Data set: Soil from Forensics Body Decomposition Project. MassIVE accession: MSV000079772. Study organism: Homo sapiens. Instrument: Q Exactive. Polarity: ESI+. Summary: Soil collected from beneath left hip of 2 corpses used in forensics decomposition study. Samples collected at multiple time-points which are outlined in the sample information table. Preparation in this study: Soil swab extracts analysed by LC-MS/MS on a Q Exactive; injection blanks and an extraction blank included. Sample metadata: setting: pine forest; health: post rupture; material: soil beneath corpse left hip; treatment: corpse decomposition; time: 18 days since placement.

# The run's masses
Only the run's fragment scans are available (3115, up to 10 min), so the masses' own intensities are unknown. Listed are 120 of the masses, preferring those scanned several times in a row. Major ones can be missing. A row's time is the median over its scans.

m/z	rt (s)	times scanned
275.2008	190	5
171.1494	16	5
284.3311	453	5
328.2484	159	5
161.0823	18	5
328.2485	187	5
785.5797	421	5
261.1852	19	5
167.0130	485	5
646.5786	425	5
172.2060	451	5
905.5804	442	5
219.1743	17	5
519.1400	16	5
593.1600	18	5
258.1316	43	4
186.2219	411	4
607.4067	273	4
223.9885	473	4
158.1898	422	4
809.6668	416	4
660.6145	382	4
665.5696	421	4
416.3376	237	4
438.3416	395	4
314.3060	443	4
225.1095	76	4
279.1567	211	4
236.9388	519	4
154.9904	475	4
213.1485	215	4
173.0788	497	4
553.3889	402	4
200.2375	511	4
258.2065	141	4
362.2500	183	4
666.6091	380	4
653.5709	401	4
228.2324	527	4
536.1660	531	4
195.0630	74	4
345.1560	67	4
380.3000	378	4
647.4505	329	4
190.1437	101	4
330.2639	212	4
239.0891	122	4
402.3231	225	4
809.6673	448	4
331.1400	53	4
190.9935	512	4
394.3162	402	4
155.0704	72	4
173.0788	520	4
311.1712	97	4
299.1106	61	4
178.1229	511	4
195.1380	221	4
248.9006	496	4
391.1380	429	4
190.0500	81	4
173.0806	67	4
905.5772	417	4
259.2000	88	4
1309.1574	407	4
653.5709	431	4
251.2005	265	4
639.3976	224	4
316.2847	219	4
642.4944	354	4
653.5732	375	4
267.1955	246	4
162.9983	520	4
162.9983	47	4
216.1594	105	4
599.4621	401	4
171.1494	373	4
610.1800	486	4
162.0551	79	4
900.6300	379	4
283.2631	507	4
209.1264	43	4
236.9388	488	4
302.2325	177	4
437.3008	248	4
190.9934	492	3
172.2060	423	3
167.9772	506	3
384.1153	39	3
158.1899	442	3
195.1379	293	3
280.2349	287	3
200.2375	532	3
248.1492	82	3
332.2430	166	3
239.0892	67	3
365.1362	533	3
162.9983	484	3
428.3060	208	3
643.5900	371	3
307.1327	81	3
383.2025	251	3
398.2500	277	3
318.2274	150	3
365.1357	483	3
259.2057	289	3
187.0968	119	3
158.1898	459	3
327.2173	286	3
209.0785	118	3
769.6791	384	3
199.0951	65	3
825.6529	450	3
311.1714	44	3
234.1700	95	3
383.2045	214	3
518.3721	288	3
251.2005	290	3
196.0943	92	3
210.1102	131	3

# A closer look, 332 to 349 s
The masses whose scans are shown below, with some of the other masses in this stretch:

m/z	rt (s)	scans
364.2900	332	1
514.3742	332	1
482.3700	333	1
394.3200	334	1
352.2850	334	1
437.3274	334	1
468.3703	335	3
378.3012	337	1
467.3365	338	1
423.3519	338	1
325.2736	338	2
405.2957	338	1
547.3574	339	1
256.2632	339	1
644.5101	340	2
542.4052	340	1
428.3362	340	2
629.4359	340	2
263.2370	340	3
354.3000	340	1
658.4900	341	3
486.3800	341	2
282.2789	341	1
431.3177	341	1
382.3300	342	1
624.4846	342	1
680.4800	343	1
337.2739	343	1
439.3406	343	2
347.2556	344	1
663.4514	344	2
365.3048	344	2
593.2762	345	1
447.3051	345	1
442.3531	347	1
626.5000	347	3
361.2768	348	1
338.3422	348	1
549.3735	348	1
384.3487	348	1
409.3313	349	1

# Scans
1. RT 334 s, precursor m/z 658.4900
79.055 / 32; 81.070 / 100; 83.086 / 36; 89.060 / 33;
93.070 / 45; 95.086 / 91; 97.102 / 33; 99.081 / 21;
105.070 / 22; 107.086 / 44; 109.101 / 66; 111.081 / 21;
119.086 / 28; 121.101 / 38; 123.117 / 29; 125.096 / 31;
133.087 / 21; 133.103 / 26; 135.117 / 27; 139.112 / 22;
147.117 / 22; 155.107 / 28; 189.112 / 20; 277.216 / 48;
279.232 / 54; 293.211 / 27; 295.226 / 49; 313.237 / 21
Likely formula C36H64O9 ([M+NH4]+, ion C36H68NO9+). This ion alone may not settle the call.
Annotated peaks:
- 313.237 C18H33O4+
- 295.226 C18H31O3+
- 293.211 C18H29O3+
- 279.232 C18H31O2+
- 277.216 C18H29O2+
- 189.112 C9H17O4+
- 155.107 C9H15O2+
- 147.117 C11H15+
- 139.112 C9H15O+
- 123.117 C9H15+
- 119.086 C9H11+
- 111.081 C7H11O+
- 109.101 C8H13+
- 107.086 C8H11+
- 105.070 C8H9+
- 99.081 C6H11O+
- 97.102 C7H13+
- 95.086 C7H11+
- 93.070 C7H9+
- 83.086 C6H11+
- 81.070 C6H9+
- 79.055 C6H7+

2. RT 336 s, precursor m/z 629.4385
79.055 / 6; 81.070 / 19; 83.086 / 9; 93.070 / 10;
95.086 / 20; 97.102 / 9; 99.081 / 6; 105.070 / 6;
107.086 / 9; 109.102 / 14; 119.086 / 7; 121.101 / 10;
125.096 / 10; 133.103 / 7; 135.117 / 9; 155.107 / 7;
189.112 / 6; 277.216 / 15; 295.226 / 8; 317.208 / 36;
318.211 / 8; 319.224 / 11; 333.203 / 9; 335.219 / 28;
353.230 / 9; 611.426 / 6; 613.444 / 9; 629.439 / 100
Tentative composition C36H62NaO7+.
Annotated peaks:
- 629.439 precursor
- 353.230 C18H34NaO5+
- 335.219 C18H32NaO4+
- 333.203 C18H30NaO4+
- 319.224 C18H32NaO3+
- 317.208 C18H30NaO3+
- 295.226 C18H31O3+
- 277.216 C18H29O2+
- 189.112 C9H17O4+
- 155.107 C9H15O2+
- 119.086 C9H11+
- 109.102 C8H13+
- 107.086 C8H11+
- 105.070 C8H9+
- 99.081 C6H11O+
- 97.102 C7H13+
- 95.086 C7H11+
- 93.070 C7H9+
- 83.086 C6H11+
- 81.070 C6H9+
- 79.055 C6H7+

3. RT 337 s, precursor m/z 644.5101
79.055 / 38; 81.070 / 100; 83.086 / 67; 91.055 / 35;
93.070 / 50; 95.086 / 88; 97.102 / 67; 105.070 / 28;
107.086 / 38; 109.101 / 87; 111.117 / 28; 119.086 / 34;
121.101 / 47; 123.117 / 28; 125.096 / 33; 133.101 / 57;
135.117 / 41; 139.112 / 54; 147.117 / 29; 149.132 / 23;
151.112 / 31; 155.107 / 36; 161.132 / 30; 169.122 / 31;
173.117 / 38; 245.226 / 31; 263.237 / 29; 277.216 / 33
Tentative composition C36H70NO8+.
Annotated peaks:
- 277.216 C18H29O2+
- 263.237 C18H31O+
- 245.226 C18H29+
- 173.117 C9H17O3+
- 169.122 C10H17O2+
- 161.132 C12H17+
- 155.107 C9H15O2+
- 151.112 C10H15O+
- 149.132 C11H17+
- 147.117 C11H15+
- 139.112 C9H15O+
- 123.117 C9H15+
- 119.086 C9H11+
- 111.117 C8H15+
- 109.101 C8H13+
- 107.086 C8H11+
- 105.070 C8H9+
- 97.102 C7H13+
- 95.086 C7H11+
- 93.070 C7H9+
- 91.055 C7H7+
- 83.086 C6H11+
- 81.070 C6H9+
- 79.055 C6H7+

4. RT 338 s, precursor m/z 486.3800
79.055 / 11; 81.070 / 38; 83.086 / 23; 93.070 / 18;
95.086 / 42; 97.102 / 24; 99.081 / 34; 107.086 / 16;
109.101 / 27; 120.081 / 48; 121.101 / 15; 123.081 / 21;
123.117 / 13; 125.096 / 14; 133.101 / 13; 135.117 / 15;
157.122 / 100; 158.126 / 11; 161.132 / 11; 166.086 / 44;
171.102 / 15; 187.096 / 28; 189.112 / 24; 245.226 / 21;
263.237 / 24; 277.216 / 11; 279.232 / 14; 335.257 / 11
Ranked ion formulas (unconfirmed): C27H52NO6+ 0.71. If C27H52NO6+: assigned product ions: 279.232 C18H31O2+, 263.237 C18H31O+, 245.226 C18H29+, 189.112 C9H17O4+, 187.096 C9H15O4+, 171.102 C9H15O3+, 166.086 C9H12NO2+, 161.132 C12H17+, 157.122 C9H17O2+, 123.117 C9H15+, 123.081 C8H11O+, 120.081 C8H10N+, 109.101 C8H13+, 107.086 C8H11+, 99.081 C6H11O+, 97.102 C7H13+, 95.086 C7H11+, 93.070 C7H9+, 83.086 C6H11+, 81.070 C6H9+, 79.055 C6H7+.

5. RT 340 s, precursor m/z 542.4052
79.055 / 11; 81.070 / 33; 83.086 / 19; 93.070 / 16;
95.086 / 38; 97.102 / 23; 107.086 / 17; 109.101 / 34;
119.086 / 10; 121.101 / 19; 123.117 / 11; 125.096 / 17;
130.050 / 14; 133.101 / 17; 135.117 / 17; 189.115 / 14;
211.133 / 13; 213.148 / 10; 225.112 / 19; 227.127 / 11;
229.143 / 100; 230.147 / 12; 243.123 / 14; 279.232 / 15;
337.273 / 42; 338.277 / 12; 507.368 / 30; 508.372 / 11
Likely formula C30H52O7 ([M+NH4]+, ion C30H56NO7+).
Annotated peaks:
- 507.368 C30H51O6+
- 337.273 C21H37O3+
- 279.232 C18H31O2+
- 243.123 C12H19O5+
- 229.143 C12H21O4+
- 227.127 C12H19O4+
- 225.112 C12H17O4+
- 213.148 C12H21O3+
- 211.133 C12H19O3+
- 189.115 C12H15NO+•
- 123.117 C9H15+
- 119.086 C9H11+
- 109.101 C8H13+
- 107.086 C8H11+
- 97.102 C7H13+
- 95.086 C7H11+
- 93.070 C7H9+
- 83.086 C6H11+
- 81.070 C6H9+
- 79.055 C6H7+

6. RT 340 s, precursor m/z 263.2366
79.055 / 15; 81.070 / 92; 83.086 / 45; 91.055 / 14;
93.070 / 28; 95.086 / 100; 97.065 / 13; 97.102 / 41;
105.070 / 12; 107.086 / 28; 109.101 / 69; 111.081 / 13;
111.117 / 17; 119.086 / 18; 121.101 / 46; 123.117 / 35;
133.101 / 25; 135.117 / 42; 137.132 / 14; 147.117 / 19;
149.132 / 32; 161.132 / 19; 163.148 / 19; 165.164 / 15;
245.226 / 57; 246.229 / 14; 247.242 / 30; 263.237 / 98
The ion is C18H31O+.
Annotated peaks:
- 263.237 precursor
- 245.226 C18H29+
- 165.164 C12H21+
- 163.148 C12H19+
- 161.132 C12H17+
- 149.132 C11H17+
- 147.117 C11H15+
- 137.132 C10H17+
- 123.117 C9H15+
- 119.086 C9H11+
- 111.117 C8H15+
- 111.081 C7H11O+
- 109.101 C8H13+
- 107.086 C8H11+
- 105.070 C8H9+
- 97.102 C7H13+
- 97.065 C6H9O+
- 95.086 C7H11+
- 93.070 C7H9+
- 91.055 C7H7+
- 83.086 C6H11+
- 81.070 C6H9+
- 79.055 C6H7+

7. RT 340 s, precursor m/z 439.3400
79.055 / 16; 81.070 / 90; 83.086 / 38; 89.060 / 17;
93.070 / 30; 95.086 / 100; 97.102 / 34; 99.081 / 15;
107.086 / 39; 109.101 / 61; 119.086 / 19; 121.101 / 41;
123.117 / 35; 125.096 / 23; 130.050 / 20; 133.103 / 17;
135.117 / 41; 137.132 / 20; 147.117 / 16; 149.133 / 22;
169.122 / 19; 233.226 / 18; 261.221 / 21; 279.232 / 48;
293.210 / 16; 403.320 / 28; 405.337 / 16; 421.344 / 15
Tentative composition C29H44NO2+. What was isolated is the M+1 isotope of that ion.

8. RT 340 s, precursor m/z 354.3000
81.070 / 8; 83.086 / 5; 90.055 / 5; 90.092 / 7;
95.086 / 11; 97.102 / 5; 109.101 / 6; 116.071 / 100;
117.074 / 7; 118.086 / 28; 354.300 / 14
[M+H]+ of C21H39NO3; a weak lead is N-Palmitoyl proline, CCCCCCCCCCCCCCCC(=O)N1CCCC1C(=O)O or something close to it. Likely class: Carboxylic acids and derivatives.
Annotated peaks:
- 354.300 precursor
- 118.086 C5H12NO2+
- 116.071 C5H10NO2+
- 109.101 C8H13+
- 97.102 C7H13+
- 95.086 C7H11+
- 90.092 C4H12NO+
- 90.055 C3H8NO2+
- 83.086 C6H11+
- 81.070 C6H9+

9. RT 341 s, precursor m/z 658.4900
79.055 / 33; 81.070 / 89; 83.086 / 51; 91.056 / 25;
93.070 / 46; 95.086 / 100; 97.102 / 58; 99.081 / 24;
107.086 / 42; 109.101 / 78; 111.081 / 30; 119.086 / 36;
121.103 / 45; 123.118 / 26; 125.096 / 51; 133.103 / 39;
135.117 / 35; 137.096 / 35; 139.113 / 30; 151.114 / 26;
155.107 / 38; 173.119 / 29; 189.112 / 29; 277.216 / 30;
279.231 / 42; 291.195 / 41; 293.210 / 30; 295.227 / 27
Tentative composition C36H68NO9+. This ion alone may not settle the call.
Annotated peaks:
- 295.227 C18H31O3+
- 293.210 C18H29O3+
- 291.195 C18H27O3+
- 279.231 C18H31O2+
- 277.216 C18H29O2+
- 189.112 C9H17O4+
- 173.119 C12H15N+•
- 155.107 C9H15O2+
- 137.096 C9H13O+
- 119.086 C9H11+
- 111.081 C7H11O+
- 109.101 C8H13+
- 107.086 C8H11+
- 99.081 C6H11O+
- 97.102 C7H13+
- 95.086 C7H11+
- 93.070 C7H9+
- 83.086 C6H11+
- 81.070 C6H9+
- 79.055 C6H7+

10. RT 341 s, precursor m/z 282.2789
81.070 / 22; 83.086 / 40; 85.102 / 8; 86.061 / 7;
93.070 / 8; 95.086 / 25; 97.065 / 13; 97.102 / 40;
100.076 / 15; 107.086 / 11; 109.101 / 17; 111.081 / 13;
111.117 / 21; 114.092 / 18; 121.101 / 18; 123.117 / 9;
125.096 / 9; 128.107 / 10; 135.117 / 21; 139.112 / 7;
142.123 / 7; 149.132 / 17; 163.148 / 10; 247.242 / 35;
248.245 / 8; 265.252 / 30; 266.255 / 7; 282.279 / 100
The ion is C18H36NO+. Likely class: Fatty Acyls. Possibly formed in the source.
Annotated peaks:
- 282.279 precursor
- 265.252 C18H33O+
- 247.242 C18H31+
- 149.132 C11H17+
- 142.123 C8H16NO+
- 139.112 C9H15O+
- 128.107 C7H14NO+
- 123.117 C9H15+
- 114.092 C6H12NO+
- 111.117 C8H15+
- 111.081 C7H11O+
- 109.101 C8H13+
- 107.086 C8H11+
- 100.076 C5H10NO+
- 97.102 C7H13+
- 97.065 C6H9O+
- 95.086 C7H11+
- 93.070 C7H9+
- 86.061 C4H8NO+
- 85.102 C6H13+
- 83.086 C6H11+
- 81.070 C6H9+

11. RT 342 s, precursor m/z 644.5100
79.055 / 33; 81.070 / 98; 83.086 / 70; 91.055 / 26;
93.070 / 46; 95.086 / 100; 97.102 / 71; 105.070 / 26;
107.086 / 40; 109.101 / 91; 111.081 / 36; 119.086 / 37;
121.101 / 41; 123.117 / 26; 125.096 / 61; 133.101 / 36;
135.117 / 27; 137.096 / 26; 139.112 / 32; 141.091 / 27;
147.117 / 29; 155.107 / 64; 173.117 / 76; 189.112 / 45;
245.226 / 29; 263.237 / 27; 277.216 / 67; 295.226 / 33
Tentative composition C36H70NO8+.
Annotated peaks:
- 295.226 C18H31O3+
- 277.216 C18H29O2+
- 263.237 C18H31O+
- 245.226 C18H29+
- 189.112 C9H17O4+
- 173.117 C9H17O3+
- 155.107 C9H15O2+
- 147.117 C11H15+
- 141.091 C8H13O2+
- 139.112 C9H15O+
- 137.096 C9H13O+
- 123.117 C9H15+
- 119.086 C9H11+
- 111.081 C7H11O+
- 109.101 C8H13+
- 107.086 C8H11+
- 105.070 C8H9+
- 97.102 C7H13+
- 95.086 C7H11+
- 93.070 C7H9+
- 91.055 C7H7+
- 83.086 C6H11+
- 81.070 C6H9+
- 79.055 C6H7+

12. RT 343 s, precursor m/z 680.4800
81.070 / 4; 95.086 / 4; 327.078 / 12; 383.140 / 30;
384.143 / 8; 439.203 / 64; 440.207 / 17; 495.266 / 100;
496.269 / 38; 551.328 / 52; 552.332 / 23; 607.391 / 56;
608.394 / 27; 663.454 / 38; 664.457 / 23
Likely Tris(2,4-di-tert-butylphenyl)phosphate, CC(C)(C)c1ccc(OP(=O)(Oc2ccc(C(C)(C)C)cc2C(C)(C)C)Oc2ccc(C(C)(C)C)cc2C(C)(C)C)c(C(C)(C)C)c1 (C42H63O4P, [M+NH4]+).
Annotated peaks:
- 663.454 C42H64O4P+
- 607.391 C38H56O4P+
- 551.328 C34H48O4P+
- 495.266 C30H40O4P+
- 439.203 C26H32O4P+
- 383.140 C22H24O4P+
- 327.078 C18H16O4P+
- 95.086 C7H11+
- 81.070 C6H9+
Structure candidates for C42H63O4P [M+NH4]+, most likely first:
- Tris(2,4-di-tert-butylphenyl)phosphate, CC(C)(C)c1ccc(OP(=O)(Oc2ccc(C(C)(C)C)cc2C(C)(C)C)Oc2ccc(C(C)(C)C)cc2C(C)(C)C)c(C(C)(C)C)c1, p=0.85
- other, p=0.15

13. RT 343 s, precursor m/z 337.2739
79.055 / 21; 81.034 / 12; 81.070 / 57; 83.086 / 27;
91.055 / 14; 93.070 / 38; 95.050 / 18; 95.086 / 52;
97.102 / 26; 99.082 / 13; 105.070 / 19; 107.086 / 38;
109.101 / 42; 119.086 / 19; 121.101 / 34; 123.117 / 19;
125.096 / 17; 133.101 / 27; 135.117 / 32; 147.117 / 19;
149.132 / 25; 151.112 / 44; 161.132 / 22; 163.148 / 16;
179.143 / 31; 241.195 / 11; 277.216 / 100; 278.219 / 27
Elutes with scan 8, and the two masses fit one molecule, C21H39NO3, as [M+H]+ there and [M+H-NH3]+ here. So this ion is probably C21H37O3+.
Annotated peaks:
- 277.216 C18H29O2+
- 179.143 C12H19O+
- 163.148 C12H19+
- 161.132 C12H17+
- 151.112 C10H15O+
- 149.132 C11H17+
- 147.117 C11H15+
- 123.117 C9H15+
- 119.086 C9H11+
- 109.101 C8H13+
- 107.086 C8H11+
- 105.070 C8H9+
- 97.102 C7H13+
- 95.086 C7H11+
- 95.050 C6H7O+
- 93.070 C7H9+
- 91.055 C7H7+
- 83.086 C6H11+
- 81.070 C6H9+
- 81.034 C5H5O+
- 79.055 C6H7+

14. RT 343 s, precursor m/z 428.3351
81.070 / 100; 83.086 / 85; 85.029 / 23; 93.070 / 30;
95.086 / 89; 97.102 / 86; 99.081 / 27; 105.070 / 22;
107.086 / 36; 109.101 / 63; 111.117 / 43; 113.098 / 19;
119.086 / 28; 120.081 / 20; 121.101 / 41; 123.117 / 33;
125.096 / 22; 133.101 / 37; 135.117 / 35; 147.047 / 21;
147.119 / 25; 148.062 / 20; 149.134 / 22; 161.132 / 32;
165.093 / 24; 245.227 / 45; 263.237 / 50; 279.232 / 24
Tentative composition C24H46NO5+. This scan alone may not settle the call.
Annotated peaks:
- 279.232 C18H31O2+
- 263.237 C18H31O+
- 161.132 C12H17+
- 123.117 C9H15+
- 119.086 C9H11+
- 111.117 C8H15+
- 109.101 C8H13+
- 107.086 C8H11+
- 105.070 C8H9+
- 99.081 C6H11O+
- 97.102 C7H13+
- 95.086 C7H11+
- 93.070 C7H9+
- 85.029 C4H5O2+
- 83.086 C6H11+
- 81.070 C6H9+

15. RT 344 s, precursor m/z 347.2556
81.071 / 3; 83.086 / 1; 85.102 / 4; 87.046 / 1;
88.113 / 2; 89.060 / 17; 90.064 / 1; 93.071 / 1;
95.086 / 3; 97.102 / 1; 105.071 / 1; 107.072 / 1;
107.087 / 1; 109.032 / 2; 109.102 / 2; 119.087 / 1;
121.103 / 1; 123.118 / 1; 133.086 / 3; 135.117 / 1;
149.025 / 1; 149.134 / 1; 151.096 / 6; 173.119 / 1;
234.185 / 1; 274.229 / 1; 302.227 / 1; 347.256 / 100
A weak lead: FA 18:2;O ethyl ester, C20H36O3, [M+Na]+. This ion alone may not settle the call.
Annotated peaks:
- 347.256 precursor
- 109.102 C8H13+
- 97.102 C7H13+
- 95.086 C7H11+
- 85.102 C6H13+
- 83.086 C6H11+
- 81.071 C6H9+

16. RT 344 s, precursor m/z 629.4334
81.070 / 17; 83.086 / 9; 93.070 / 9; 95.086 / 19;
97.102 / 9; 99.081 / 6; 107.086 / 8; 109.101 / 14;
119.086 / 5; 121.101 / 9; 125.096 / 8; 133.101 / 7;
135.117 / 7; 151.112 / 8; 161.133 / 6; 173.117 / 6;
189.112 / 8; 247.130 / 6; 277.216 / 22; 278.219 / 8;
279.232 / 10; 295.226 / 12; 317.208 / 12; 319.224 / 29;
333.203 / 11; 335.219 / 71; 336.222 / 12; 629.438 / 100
Small ions: 161.133 C12H17+, 119.086 C9H11+, 109.101 C8H13+, 107.086 C8H11+, 99.081 C6H11O+, 97.102 C7H13+, 95.086 C7H11+, 93.070 C7H9+, 83.086 C6H11+, 81.070 C6H9+.

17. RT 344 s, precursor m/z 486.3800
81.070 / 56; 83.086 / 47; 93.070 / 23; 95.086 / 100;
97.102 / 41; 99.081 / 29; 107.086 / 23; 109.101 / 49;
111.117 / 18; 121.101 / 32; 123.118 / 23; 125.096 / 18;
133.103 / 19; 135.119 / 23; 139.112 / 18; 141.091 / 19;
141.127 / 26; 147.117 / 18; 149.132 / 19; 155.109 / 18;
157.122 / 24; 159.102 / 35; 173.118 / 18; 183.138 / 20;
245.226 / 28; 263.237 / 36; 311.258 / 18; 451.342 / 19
Ranked ion formulas (unconfirmed): C27H52NO6+ 0.57. If C27H52NO6+: peaks explained: 451.342 C27H47O5+, 311.258 C19H35O3+, 263.237 C18H31O+, 245.226 C18H29+, 183.138 C11H19O2+, 173.118 C9H17O3+, 159.102 C8H15O3+, 157.122 C9H17O2+, 149.132 C11H17+, 147.117 C11H15+, 141.127 C9H17O+, 141.091 C8H13O2+, 139.112 C9H15O+, 111.117 C8H15+, 109.101 C8H13+, 107.086 C8H11+, 99.081 C6H11O+, 97.102 C7H13+, 95.086 C7H11+, 93.070 C7H9+, 83.086 C6H11+, 81.070 C6H9+.

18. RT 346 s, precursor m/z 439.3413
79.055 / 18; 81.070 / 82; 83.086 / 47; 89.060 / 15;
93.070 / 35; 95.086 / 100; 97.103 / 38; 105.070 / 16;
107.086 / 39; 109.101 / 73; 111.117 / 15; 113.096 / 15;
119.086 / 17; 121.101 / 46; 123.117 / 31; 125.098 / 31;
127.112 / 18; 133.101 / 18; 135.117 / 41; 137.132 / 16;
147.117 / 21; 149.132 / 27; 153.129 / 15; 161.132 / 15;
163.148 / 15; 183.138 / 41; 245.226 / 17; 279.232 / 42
Ranked ion formulas (unconfirmed): C26H47O5+ 0.87. The first would be C26H46O5 as [M+H]+. If C26H47O5+: assigned product ions: 279.232 C18H31O2+, 245.226 C18H29+, 183.138 C11H19O2+, 163.148 C12H19+, 161.132 C12H17+, 149.132 C11H17+, 147.117 C11H15+, 137.132 C10H17+, 127.112 C8H15O+, 123.117 C9H15+, 119.086 C9H11+, 113.096 C7H13O+, 111.117 C8H15+, 109.101 C8H13+, 107.086 C8H11+, 105.070 C8H9+, 95.086 C7H11+, 93.070 C7H9+, 83.086 C6H11+, 81.070 C6H9+, 79.055 C6H7+.

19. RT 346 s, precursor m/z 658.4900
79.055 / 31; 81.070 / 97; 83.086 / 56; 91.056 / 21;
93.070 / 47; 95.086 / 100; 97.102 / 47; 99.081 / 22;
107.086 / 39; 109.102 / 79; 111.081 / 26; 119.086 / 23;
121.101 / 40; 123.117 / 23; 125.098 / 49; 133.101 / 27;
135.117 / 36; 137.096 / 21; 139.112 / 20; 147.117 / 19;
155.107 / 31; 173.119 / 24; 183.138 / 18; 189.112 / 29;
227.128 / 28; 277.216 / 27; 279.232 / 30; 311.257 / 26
Small ions: 155.107 C9H15O2+, 147.117 C11H15+, 139.112 C9H15O+, 123.117 C9H15+, 119.086 C9H11+, 111.081 C7H11O+, 109.102 C8H13+, 107.086 C8H11+, 99.081 C6H11O+, 97.102 C7H13+, 95.086 C7H11+, 93.070 C7H9+, 83.086 C6H11+, 81.070 C6H9+, 79.055 C6H7+. Ranked ion formulas (unconfirmed): C36H68NO9+ 0.49.

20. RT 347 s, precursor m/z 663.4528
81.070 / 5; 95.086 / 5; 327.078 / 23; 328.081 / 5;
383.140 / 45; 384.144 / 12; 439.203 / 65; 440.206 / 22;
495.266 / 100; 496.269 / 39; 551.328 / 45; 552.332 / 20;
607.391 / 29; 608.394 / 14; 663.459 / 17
Appears at about the same time as scan 12, and the two masses fit one molecule, C42H63O4P, as [M+NH4]+ there and [M+H]+ here. Level 2: Tris(2,4-di-tert-butylphenyl)phosphate | C42H63O4P | [M+H]+ | CC(C)(C)c1ccc(OP(=O)(Oc2ccc(C(C)(C)C)cc2C(C)(C)C)Oc2ccc(C(C)(C)C)cc2C(C)(C)C)c(C(C)(C)C)c1 A positional isomer or stereoisomer could give the same spectrum.
Annotated peaks:
- 663.459 precursor
- 607.391 C38H56O4P+
- 551.328 C34H48O4P+
- 495.266 C30H40O4P+
- 439.203 C26H32O4P+
- 383.140 C22H24O4P+
- 327.078 C18H16O4P+

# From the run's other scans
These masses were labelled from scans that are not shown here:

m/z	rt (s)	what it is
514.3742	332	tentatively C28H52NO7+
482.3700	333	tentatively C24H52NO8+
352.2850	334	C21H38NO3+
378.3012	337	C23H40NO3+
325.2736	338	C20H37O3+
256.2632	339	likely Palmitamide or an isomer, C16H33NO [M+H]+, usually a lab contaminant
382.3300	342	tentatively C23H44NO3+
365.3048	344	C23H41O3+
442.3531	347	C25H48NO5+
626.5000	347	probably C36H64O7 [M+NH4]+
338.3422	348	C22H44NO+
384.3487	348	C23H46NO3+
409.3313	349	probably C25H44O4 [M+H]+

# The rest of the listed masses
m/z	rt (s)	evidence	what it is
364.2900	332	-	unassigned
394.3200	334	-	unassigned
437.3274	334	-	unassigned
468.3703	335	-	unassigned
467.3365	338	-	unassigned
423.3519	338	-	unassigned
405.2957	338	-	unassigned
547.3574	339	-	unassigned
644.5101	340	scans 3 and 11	tentatively C36H70NO8+
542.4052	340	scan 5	probably C30H52O7 [M+NH4]+
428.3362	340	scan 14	tentatively C24H46NO5+
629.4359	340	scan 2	tentatively C36H62NaO7+
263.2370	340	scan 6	C18H31O+
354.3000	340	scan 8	tentatively N-Palmitoyl proline or an isomer, C21H39NO3 [M+H]+
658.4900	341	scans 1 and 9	probably C36H64O9 [M+NH4]+
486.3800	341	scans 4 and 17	unassigned
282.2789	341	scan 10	C18H36NO+
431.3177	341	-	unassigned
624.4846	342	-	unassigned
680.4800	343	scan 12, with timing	probably [M+NH4]+ of the molecule that gives 663.4514 (putatively Tris(2,4-di-tert-butylphenyl)phosphate), usually a lab contaminant
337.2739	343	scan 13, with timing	probably [M+H-NH3]+ of the molecule that gives 354.3000 (tentatively N-Palmitoyl proline or an isomer)
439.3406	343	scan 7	perhaps an isotope peak of C29H44NO2+
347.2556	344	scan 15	tentatively FA 18:2;O ethyl ester, C20H36O3 [M+Na]+
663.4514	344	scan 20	putatively Tris(2,4-di-tert-butylphenyl)phosphate, C42H63O4P [M+H]+, usually a lab contaminant
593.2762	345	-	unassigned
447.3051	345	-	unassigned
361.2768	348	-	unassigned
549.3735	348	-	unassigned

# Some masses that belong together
- At 340 s, 2 masses probably come from one molecule, tentatively N-Palmitoyl proline or an isomer (C21H39NO3): 354.3000 [M+H]+ and 337.2739 [M+H-NH3]+.
- At 344 s, 2 masses probably come from one molecule, putatively Tris(2,4-di-tert-butylphenyl)phosphate (C42H63O4P), usually a lab contaminant: 663.4514 [M+H]+ and 680.4800 [M+NH4]+.